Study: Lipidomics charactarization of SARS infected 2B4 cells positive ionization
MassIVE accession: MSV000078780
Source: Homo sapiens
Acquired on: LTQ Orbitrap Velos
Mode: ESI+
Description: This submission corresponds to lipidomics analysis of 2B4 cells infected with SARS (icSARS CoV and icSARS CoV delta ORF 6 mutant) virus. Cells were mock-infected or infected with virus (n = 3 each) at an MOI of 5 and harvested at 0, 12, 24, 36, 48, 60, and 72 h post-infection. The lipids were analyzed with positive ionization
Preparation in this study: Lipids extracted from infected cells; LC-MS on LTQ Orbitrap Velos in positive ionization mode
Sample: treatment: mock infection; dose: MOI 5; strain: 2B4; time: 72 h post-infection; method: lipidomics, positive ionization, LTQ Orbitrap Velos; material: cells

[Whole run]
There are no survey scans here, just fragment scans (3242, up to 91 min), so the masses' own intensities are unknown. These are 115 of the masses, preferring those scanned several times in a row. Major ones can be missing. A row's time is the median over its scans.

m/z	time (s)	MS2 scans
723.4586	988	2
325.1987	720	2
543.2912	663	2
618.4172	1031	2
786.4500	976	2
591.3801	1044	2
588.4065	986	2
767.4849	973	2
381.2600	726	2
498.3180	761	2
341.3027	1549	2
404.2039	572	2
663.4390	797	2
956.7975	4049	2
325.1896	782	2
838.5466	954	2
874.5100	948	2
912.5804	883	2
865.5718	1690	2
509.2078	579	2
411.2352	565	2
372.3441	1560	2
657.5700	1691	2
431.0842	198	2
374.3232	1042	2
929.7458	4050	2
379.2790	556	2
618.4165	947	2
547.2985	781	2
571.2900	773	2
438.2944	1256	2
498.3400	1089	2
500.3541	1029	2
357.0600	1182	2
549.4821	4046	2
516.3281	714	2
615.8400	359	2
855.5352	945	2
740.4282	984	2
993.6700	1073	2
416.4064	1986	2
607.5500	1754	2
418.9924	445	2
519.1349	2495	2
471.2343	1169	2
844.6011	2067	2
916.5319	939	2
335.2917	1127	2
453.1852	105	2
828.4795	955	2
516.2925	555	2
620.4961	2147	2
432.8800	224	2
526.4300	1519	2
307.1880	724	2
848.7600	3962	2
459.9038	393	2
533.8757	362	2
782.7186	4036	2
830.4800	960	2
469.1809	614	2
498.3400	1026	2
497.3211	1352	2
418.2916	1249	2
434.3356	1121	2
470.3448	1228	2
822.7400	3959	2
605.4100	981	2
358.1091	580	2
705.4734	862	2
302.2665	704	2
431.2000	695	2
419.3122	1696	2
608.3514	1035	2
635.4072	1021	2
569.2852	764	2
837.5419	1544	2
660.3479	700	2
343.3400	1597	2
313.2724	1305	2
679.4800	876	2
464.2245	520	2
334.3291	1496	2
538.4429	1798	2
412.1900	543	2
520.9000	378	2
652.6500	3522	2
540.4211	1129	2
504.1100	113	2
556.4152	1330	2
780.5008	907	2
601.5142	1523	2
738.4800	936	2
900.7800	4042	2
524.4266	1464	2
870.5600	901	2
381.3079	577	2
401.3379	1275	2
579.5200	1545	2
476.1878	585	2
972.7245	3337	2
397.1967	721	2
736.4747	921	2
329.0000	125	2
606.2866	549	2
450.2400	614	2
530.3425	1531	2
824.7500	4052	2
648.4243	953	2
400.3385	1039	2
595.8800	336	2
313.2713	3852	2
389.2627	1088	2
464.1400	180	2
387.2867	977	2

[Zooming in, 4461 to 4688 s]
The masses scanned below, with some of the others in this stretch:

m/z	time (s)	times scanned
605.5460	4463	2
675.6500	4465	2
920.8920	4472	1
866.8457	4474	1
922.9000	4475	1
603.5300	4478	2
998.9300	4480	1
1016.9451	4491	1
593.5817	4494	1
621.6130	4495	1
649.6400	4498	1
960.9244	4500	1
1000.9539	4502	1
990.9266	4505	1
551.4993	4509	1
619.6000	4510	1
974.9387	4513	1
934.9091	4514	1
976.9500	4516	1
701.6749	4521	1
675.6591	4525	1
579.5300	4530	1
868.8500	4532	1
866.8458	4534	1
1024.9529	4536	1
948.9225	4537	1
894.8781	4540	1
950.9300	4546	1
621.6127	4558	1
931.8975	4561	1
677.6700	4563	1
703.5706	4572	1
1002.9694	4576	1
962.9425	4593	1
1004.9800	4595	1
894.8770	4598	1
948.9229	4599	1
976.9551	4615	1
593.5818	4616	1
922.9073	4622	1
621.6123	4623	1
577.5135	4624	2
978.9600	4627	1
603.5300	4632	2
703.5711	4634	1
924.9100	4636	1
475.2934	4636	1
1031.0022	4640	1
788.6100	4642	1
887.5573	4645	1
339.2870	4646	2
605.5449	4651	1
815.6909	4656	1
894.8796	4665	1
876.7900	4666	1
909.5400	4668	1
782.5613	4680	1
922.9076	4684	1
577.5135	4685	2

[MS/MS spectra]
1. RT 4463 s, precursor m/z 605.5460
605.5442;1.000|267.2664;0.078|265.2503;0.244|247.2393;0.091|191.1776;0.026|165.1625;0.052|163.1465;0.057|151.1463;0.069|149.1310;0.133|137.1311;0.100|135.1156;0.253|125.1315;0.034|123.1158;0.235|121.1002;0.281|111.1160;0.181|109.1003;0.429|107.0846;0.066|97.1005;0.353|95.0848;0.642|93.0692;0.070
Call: Ion formula C39H73O4+; adduct and structure open. Confidence 1.00.
Peak assignments:
- 93.0692: C7H9+
- 95.0848: C7H11+
- 97.1005: C7H13+
- 107.0846: C8H11+
- 109.1003: C8H13+
- 111.1160: C8H15+
- 121.1002: C9H13+
- 123.1158: C9H15+
- 125.1315: C9H17+
- 135.1156: C10H15+
- 137.1311: C10H17+
- 149.1310: C11H17+
- 151.1463: C11H19+
- 163.1465: C12H19+
- 165.1625: C12H21+
- 191.1776: C14H23+
- 247.2393: C18H31+
- 265.2503: C18H33O+
- 267.2664: C18H35O+
- 605.5442: C39H73O4+ precursor

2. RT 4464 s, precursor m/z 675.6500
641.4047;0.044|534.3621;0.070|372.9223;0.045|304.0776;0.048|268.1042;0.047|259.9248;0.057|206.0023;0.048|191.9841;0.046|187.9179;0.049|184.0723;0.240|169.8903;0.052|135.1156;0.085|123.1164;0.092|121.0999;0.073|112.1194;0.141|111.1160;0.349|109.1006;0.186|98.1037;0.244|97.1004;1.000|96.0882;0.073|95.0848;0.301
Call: By mass alone: 135.1156 C10H15+, 123.1164 C9H15+, 121.0999 C9H13+, 111.1160 C8H15+, 109.1006 C8H13+, 97.1004 C7H13+, 95.0848 C7H11+. Tentative formulas, best first: C47H83N2+, score 0.16.

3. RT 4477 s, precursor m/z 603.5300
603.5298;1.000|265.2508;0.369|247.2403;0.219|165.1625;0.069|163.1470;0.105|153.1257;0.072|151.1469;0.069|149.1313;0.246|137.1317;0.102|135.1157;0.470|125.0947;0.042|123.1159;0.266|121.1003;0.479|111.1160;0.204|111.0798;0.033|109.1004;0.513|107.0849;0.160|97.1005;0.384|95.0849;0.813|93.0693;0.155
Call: C39H71O4+; most likely C39H72O5 as [M+H-H2O]+. No structure assigned. Confidence 0.96.
Peak assignments:
- 93.0693: C7H9+
- 95.0849: C7H11+
- 97.1005: C7H13+
- 107.0849: C8H11+
- 109.1004: C8H13+
- 111.0798: C7H11O+
- 111.1160: C8H15+
- 121.1003: C9H13+
- 123.1159: C9H15+
- 125.0947: C8H13O+
- 135.1157: C10H15+
- 137.1317: C10H17+
- 149.1313: C11H17+
- 151.1469: C11H19+
- 153.1257: C10H17O+
- 163.1470: C12H19+
- 165.1625: C12H21+
- 247.2403: C18H31+
- 265.2508: C18H33O+
- 603.5298: C39H71O4+ precursor

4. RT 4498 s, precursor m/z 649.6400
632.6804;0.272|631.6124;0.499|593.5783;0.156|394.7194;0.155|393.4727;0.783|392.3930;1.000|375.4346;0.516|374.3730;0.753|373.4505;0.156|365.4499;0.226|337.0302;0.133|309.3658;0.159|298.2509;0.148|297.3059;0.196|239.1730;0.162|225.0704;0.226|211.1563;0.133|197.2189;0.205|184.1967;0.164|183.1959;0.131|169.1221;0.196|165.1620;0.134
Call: Neutral losses: C4H8 to 593.5783. By mass alone: 169.1221 C10H17O2+, 165.1620 C12H21+.

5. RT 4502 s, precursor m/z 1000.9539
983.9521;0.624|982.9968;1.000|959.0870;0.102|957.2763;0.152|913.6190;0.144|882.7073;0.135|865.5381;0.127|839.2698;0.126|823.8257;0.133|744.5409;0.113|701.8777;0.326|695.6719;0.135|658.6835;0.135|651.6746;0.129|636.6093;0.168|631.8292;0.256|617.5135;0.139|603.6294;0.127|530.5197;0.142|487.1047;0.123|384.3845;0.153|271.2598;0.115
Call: Ion formula probably C65H126NO5+.

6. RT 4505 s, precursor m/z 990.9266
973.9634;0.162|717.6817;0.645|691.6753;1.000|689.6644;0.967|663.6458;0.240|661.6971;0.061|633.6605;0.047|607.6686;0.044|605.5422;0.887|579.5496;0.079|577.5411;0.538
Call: Ion formula C63H124NO6+; adduct and structure open. Confidence 0.94. Likely class: Glycerolipids.
Peak assignments:
- 605.5422: C39H73O4+
- 607.6686: C42H87O+

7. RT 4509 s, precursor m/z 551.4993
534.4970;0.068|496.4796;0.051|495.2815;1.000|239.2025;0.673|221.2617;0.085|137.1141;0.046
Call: Ion formula probably C35H67O4+. This scan alone may not settle the call.

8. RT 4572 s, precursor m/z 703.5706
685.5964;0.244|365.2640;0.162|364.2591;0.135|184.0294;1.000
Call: Tentative formulas, best first: C42H81NaO4P+, score 0.24; C39H80N2O6P+, score 0.13.

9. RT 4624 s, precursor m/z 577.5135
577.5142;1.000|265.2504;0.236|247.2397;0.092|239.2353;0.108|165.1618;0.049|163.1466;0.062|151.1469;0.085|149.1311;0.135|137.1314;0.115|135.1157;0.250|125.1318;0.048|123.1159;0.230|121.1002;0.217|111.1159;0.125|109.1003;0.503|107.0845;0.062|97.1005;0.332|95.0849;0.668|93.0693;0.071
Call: Ion formula C37H69O4+; adduct and structure open. Confidence 1.00.
Peak assignments:
- 93.0693: C7H9+
- 95.0849: C7H11+
- 97.1005: C7H13+
- 107.0845: C8H11+
- 109.1003: C8H13+
- 111.1159: C8H15+
- 121.1002: C9H13+
- 123.1159: C9H15+
- 125.1318: C9H17+
- 135.1157: C10H15+
- 137.1314: C10H17+
- 149.1311: C11H17+
- 151.1469: C11H19+
- 163.1466: C12H19+
- 165.1618: C12H21+
- 239.2353: C16H31O+
- 247.2397: C18H31+
- 265.2504: C18H33O+
- 577.5142: C37H69O4+ precursor

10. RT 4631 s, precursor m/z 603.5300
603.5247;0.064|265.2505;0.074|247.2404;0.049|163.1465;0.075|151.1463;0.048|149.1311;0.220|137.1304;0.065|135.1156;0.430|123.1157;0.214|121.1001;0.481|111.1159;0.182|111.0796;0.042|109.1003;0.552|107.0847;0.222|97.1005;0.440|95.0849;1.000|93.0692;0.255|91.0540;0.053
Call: C39H71O4+; most likely C39H72O5 as [M+H-H2O]+. No structure assigned. Confidence 0.94. Likely class: Glycerolipids.
Peak assignments:
- 91.0540: C7H7+
- 93.0692: C7H9+
- 95.0849: C7H11+
- 97.1005: C7H13+
- 107.0847: C8H11+
- 109.1003: C8H13+
- 111.0796: C7H11O+
- 111.1159: C8H15+
- 121.1001: C9H13+
- 123.1157: C9H15+
- 135.1156: C10H15+
- 149.1311: C11H17+
- 151.1463: C11H19+
- 163.1465: C12H19+
- 247.2404: C18H31+
- 265.2505: C18H33O+
- 603.5247: C39H71O4+ precursor

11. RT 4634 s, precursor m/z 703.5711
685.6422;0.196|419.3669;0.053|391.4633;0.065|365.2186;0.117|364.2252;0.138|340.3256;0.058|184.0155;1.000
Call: Ion formula probably C39H80N2O6P+. This scan alone may not settle the call. Confidence 0.58.
Peak assignments:
- 184.0155: C7H7NO3P+

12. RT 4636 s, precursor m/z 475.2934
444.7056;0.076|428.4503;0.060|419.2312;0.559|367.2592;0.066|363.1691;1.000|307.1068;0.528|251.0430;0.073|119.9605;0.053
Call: C28H44O4P+; most likely C28H43O4P as [M+H]+. No structure assigned. Confidence 0.98. Likely class: Organic phosphoric acids and derivatives.
Structure candidates for C28H43O4P [M+H]+, most likely first:
- bis(2,4-ditert-butylphenyl) hydrogen phosphate, CC(C)(C)c1ccc(OP(=O)(O)Oc2ccc(C(C)(C)C)cc2C(C)(C)C)c(C(C)(C)C)c1 (0.35)
- other (0.65)
Peak assignments:
- 307.1068: C16H20O4P+ (loss of C12H24)
- 363.1691: C20H28O4P+ (loss of C8H16)
- 419.2312: C24H36O4P+ (loss of C4H8)

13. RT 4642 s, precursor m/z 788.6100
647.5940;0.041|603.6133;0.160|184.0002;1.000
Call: Ion formula probably C44H87NO8P+. Confidence 0.82.
Peak assignments:
- 184.0002: C3H7NO6P+
- 647.5940: C42H79O4+ (loss of C2H8NO4P)

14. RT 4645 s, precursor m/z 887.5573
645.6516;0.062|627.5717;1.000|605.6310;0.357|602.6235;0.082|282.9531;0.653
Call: Ion formula probably C45H85NaO13P+. This scan alone may not settle the call.

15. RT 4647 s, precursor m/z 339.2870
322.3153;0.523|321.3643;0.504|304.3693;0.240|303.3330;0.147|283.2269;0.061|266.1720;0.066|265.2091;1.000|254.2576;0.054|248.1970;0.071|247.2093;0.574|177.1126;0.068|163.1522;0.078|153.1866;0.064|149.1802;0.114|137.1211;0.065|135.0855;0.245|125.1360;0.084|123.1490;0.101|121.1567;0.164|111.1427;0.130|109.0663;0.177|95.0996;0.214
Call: Ion formula C21H39O3+; adduct and structure open. This scan alone may not settle the call. Some main peaks are unassigned, so the spectrum may be mixed.

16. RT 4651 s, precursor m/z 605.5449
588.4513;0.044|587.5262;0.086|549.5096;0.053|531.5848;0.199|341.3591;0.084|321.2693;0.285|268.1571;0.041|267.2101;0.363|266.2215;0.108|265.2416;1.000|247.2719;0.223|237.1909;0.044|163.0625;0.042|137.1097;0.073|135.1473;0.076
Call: Ion formula probably C39H73O4+.

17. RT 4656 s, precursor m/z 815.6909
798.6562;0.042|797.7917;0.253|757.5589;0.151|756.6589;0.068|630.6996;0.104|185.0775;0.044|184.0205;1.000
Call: Ion formula probably C47H96N2O6P+. This scan alone may not settle the call. Some main peaks are unassigned, so the spectrum may be mixed.

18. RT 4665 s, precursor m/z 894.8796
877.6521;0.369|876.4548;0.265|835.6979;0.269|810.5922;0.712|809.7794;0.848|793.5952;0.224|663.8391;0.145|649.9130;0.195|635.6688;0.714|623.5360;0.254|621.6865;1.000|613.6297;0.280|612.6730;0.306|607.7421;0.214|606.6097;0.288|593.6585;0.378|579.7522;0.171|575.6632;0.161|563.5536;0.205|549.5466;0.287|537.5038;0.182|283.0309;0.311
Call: Ion formula probably C57H116NO5+.

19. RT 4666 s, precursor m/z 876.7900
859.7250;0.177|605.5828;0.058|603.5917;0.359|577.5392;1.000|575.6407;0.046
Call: Ion formula probably C55H106NO6+. Confidence 0.68.
Peak assignments:
- 605.5828: C40H77O3+

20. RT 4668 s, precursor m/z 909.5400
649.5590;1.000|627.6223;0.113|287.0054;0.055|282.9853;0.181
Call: Ion formula probably C49H82O13P+. This scan alone may not settle the call.

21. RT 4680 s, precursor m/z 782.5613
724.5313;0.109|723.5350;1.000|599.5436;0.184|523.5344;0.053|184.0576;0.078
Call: Ion formula probably C44H81NO8P+. This scan alone may not settle the call.

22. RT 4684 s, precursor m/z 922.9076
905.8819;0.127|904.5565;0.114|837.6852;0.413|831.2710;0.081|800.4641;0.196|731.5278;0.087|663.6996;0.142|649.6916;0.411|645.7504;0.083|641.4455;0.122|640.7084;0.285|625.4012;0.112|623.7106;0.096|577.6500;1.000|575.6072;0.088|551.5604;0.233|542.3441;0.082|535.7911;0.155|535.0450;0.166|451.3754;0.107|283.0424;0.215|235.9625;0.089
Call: Ion formula probably C59H120NO5+. This scan alone may not settle the call.

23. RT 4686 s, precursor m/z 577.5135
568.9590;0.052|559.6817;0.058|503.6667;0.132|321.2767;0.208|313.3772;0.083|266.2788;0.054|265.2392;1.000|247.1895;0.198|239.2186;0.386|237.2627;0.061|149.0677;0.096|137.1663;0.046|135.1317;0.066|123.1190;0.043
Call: Ion formula probably C37H69O4+.

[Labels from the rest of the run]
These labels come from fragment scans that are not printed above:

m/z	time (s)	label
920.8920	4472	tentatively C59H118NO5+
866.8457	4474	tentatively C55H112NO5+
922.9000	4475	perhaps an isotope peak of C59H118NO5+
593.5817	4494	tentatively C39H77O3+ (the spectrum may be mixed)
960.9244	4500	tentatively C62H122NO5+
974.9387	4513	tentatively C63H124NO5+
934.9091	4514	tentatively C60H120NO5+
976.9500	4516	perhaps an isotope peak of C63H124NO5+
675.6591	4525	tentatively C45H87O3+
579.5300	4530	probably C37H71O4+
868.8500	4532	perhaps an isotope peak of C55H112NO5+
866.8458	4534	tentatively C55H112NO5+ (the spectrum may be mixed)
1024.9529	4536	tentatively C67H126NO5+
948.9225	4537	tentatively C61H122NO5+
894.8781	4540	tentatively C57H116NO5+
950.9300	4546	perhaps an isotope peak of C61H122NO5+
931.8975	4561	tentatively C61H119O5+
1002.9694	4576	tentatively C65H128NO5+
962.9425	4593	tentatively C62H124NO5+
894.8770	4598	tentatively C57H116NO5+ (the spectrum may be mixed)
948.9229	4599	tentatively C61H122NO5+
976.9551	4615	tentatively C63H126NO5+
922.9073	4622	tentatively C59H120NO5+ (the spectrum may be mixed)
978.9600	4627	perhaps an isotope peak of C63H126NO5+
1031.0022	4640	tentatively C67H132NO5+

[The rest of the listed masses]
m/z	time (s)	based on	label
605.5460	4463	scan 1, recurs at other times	C39H73O4+ (perhaps background, or a peak's tail)
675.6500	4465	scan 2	unlabelled
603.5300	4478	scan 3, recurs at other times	probably C39H72O5 [M+H-H2O]+ (perhaps background, or a peak's tail)
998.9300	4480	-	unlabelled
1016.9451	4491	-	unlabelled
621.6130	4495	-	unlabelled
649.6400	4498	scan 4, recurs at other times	unlabelled (perhaps background, or a peak's tail)
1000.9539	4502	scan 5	tentatively C65H126NO5+
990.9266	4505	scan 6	C63H124NO6+
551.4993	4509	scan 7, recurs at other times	tentatively C35H67O4+ (perhaps background, or a peak's tail)
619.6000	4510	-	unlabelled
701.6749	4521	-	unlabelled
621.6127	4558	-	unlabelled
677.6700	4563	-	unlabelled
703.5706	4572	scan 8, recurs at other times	unlabelled (perhaps background, or a peak's tail)
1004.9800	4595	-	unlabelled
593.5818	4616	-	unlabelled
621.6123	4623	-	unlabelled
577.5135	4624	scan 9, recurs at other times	C37H69O4+ (perhaps background, or a peak's tail)
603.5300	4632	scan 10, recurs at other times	probably C39H72O5 [M+H-H2O]+ (perhaps background, or a peak's tail)
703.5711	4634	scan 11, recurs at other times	tentatively C39H80N2O6P+ (perhaps background, or a peak's tail)
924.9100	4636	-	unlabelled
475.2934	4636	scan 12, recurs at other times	probably C28H43O4P [M+H]+ (perhaps background, or a peak's tail)
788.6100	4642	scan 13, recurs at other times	tentatively C44H87NO8P+ (perhaps background, or a peak's tail)
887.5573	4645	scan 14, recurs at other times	tentatively C45H85NaO13P+ (perhaps background, or a peak's tail)
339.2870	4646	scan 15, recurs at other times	probably C21H39O3+ (the spectrum may be mixed) (perhaps background, or a peak's tail)
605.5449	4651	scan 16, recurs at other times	tentatively C39H73O4+ (perhaps background, or a peak's tail)
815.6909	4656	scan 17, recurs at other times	tentatively C47H96N2O6P+ (the spectrum may be mixed) (perhaps background, or a peak's tail)
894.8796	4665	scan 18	tentatively C57H116NO5+
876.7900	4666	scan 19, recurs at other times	tentatively C55H106NO6+ (perhaps background, or a peak's tail)
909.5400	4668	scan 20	tentatively C49H82O13P+
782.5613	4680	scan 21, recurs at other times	tentatively C44H81NO8P+ (perhaps background, or a peak's tail)
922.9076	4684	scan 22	tentatively C59H120NO5+
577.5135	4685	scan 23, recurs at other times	tentatively C37H69O4+ (perhaps background, or a peak's tail)